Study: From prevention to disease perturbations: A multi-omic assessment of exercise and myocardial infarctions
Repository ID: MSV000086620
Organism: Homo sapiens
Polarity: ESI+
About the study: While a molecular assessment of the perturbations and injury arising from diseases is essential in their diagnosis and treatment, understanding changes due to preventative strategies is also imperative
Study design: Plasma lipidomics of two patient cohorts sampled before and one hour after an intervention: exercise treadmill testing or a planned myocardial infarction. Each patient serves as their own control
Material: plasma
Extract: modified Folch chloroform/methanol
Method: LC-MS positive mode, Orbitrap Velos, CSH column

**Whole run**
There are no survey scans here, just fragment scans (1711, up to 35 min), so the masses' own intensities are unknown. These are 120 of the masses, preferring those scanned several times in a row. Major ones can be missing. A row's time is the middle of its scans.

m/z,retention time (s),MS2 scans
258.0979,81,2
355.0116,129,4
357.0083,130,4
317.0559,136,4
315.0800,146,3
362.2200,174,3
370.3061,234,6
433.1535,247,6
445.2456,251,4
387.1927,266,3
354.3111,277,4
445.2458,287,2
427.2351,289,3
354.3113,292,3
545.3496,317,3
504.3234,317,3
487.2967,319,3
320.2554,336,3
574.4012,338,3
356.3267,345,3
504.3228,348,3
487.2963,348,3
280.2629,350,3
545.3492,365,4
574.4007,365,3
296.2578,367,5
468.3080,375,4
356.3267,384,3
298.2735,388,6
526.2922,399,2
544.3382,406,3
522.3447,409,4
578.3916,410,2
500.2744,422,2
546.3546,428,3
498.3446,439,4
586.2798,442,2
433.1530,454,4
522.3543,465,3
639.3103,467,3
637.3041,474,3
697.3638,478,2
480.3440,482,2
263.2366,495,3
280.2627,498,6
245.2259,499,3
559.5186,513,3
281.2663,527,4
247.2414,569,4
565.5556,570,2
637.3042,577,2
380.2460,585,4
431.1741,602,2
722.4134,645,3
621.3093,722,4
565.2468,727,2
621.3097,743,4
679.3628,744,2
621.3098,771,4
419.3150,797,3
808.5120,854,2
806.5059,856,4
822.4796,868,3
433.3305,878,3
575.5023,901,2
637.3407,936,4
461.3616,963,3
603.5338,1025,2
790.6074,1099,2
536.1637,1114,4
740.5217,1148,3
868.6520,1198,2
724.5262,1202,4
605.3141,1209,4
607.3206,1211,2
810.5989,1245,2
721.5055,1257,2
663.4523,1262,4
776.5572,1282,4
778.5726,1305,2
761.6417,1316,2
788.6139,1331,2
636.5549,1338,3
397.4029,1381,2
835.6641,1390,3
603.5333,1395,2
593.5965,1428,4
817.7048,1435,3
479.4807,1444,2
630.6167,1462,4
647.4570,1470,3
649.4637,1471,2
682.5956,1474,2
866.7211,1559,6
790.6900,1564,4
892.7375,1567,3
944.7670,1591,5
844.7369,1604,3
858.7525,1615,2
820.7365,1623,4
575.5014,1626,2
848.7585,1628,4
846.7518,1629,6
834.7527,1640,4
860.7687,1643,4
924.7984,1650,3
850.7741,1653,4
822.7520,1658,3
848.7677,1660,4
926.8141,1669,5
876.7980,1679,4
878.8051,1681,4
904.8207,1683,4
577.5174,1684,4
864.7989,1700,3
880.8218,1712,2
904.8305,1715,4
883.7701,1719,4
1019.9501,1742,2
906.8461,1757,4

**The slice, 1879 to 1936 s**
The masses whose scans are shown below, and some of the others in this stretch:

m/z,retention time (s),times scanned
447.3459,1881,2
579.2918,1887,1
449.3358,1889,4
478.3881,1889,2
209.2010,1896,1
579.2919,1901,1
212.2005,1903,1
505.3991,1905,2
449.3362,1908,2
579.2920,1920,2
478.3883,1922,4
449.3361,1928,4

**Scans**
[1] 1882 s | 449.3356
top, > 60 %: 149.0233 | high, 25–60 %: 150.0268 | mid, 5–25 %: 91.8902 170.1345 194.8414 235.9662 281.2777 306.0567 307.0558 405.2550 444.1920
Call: Ion formula probably C26H45N2O4+. This scan alone may not settle the call.

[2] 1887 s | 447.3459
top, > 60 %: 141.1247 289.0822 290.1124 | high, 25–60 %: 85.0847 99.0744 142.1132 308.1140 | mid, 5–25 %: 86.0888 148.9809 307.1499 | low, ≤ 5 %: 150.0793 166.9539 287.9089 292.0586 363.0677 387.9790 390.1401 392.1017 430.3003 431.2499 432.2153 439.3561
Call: Ion formula probably C28H47O4+. This scan alone may not settle the call. Some main peaks are unassigned, so the spectrum may be mixed.

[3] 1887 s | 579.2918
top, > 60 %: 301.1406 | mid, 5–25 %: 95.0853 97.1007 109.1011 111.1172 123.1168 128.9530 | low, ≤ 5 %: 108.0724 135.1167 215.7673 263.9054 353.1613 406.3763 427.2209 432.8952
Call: Ion formula probably C32H44NaO8+.

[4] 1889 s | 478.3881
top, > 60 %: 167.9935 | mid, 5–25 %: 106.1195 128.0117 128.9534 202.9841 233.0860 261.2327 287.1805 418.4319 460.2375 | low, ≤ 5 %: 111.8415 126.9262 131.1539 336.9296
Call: Ion formula probably C29H52NO4+. This scan alone may not settle the call. Some main peaks are unassigned, so the spectrum may be mixed.

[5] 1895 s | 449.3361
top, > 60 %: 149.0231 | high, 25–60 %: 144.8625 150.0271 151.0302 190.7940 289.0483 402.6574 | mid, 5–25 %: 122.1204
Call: Ion formula probably C26H45N2O4+.

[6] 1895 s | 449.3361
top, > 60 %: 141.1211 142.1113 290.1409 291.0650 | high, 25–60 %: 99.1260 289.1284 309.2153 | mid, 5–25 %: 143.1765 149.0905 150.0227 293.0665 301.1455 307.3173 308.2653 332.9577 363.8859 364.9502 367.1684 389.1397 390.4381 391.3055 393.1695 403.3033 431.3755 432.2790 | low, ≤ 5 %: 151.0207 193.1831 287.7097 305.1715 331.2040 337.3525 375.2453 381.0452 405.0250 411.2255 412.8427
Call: Ion formula probably C26H45N2O4+. This scan alone may not settle the call. Some main peaks are unassigned, so the spectrum may be mixed.

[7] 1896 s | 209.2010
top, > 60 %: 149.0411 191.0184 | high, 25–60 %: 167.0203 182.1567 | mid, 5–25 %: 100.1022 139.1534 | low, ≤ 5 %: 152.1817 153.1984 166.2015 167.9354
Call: Ion formula probably C13H25N2+. Possibly formed in the source. Some main peaks are unassigned, so the spectrum may be mixed.

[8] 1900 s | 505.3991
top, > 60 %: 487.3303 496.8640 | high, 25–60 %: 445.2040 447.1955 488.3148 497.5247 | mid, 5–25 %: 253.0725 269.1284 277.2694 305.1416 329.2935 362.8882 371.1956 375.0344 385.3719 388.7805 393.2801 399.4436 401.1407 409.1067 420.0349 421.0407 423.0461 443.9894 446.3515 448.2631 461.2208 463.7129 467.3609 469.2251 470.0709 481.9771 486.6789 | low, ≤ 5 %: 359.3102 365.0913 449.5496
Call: Ion formula probably C30H53N2O4+. This scan alone may not settle the call. Some main peaks are unassigned, so the spectrum may be mixed.

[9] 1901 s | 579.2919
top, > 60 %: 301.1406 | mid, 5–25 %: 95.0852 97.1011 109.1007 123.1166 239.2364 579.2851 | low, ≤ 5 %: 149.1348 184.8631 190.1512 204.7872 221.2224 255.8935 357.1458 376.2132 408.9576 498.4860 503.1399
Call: Ion formula probably C32H44NaO8+.

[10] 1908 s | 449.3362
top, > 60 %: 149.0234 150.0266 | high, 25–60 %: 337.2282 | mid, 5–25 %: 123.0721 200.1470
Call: Ion formula probably C26H45N2O4+.

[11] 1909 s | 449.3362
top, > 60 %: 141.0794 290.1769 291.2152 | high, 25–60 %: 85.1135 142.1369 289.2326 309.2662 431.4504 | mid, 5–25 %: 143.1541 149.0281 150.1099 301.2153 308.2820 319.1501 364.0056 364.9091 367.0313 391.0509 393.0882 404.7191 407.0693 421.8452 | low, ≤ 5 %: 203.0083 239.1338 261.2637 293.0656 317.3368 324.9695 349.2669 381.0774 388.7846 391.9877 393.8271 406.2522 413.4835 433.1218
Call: Ion formula probably C26H45N2O4+. This scan alone may not settle the call.

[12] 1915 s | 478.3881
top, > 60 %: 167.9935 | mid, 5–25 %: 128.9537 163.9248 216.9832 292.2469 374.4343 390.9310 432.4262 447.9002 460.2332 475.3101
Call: Ion formula probably C29H52NO4+. This scan alone may not settle the call. Some main peaks are unassigned, so the spectrum may be mixed.

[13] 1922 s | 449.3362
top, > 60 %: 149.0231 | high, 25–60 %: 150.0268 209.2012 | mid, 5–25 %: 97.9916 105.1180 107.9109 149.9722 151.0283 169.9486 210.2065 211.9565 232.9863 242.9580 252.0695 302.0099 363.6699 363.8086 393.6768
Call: Ion formula probably C26H45N2O4+.

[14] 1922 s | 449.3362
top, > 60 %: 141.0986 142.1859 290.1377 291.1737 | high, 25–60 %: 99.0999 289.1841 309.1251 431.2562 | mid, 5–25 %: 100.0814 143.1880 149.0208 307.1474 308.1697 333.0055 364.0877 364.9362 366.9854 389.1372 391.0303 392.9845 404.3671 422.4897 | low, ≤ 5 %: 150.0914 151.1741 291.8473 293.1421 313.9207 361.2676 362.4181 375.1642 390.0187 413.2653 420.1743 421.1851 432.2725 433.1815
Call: Ion formula probably C26H45N2O4+. This scan alone may not settle the call. Some main peaks are unassigned, so the spectrum may be mixed.

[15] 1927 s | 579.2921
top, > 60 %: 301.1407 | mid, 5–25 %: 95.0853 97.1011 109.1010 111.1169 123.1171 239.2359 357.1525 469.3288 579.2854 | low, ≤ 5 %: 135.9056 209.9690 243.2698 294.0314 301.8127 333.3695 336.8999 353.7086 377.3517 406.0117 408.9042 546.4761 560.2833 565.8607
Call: Ion formula probably C32H44NaO8+.

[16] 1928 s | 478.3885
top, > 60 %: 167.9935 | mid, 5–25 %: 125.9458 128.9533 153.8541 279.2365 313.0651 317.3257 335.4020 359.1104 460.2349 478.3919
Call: Ion formula probably C29H52NO4+. This scan alone may not settle the call. Some main peaks are unassigned, so the spectrum may be mixed.

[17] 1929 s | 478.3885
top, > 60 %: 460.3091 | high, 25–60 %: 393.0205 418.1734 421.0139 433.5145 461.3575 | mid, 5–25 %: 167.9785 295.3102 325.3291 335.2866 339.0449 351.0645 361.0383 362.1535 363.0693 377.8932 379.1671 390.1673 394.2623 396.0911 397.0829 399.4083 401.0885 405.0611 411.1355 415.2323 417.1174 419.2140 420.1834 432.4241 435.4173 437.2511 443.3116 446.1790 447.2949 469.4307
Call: Ion formula probably C29H52NO4+.

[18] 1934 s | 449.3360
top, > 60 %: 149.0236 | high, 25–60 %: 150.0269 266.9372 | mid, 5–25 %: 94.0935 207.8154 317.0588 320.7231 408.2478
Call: Ion formula probably C26H45N2O4+.

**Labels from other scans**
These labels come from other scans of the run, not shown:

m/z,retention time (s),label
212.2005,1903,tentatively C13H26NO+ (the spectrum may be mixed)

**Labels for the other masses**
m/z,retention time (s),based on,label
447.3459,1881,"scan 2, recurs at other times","tentatively C28H47O4+ (the spectrum may be mixed) (perhaps background, or a peak's tail)"
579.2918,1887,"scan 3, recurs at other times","tentatively C32H44NaO8+ (perhaps background, or a peak's tail)"
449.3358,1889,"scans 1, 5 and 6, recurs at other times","tentatively C26H45N2O4+ (perhaps background, or a peak's tail)"
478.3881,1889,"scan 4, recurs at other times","tentatively C29H52NO4+ (the spectrum may be mixed) (perhaps background, or a peak's tail)"
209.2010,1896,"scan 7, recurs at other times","tentatively C13H25N2+ (the spectrum may be mixed) (perhaps background, or a peak's tail)"
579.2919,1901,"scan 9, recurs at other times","tentatively C32H44NaO8+ (perhaps background, or a peak's tail)"
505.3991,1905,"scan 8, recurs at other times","tentatively C30H53N2O4+ (the spectrum may be mixed) (perhaps background, or a peak's tail)"
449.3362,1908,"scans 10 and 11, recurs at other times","tentatively C26H45N2O4+ (perhaps background, or a peak's tail)"
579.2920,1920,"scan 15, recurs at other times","tentatively C32H44NaO8+ (perhaps background, or a peak's tail)"
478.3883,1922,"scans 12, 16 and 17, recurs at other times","tentatively C29H52NO4+ (the spectrum may be mixed) (perhaps background, or a peak's tail)"
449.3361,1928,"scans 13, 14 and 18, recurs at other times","tentatively C26H45N2O4+ (perhaps background, or a peak's tail)"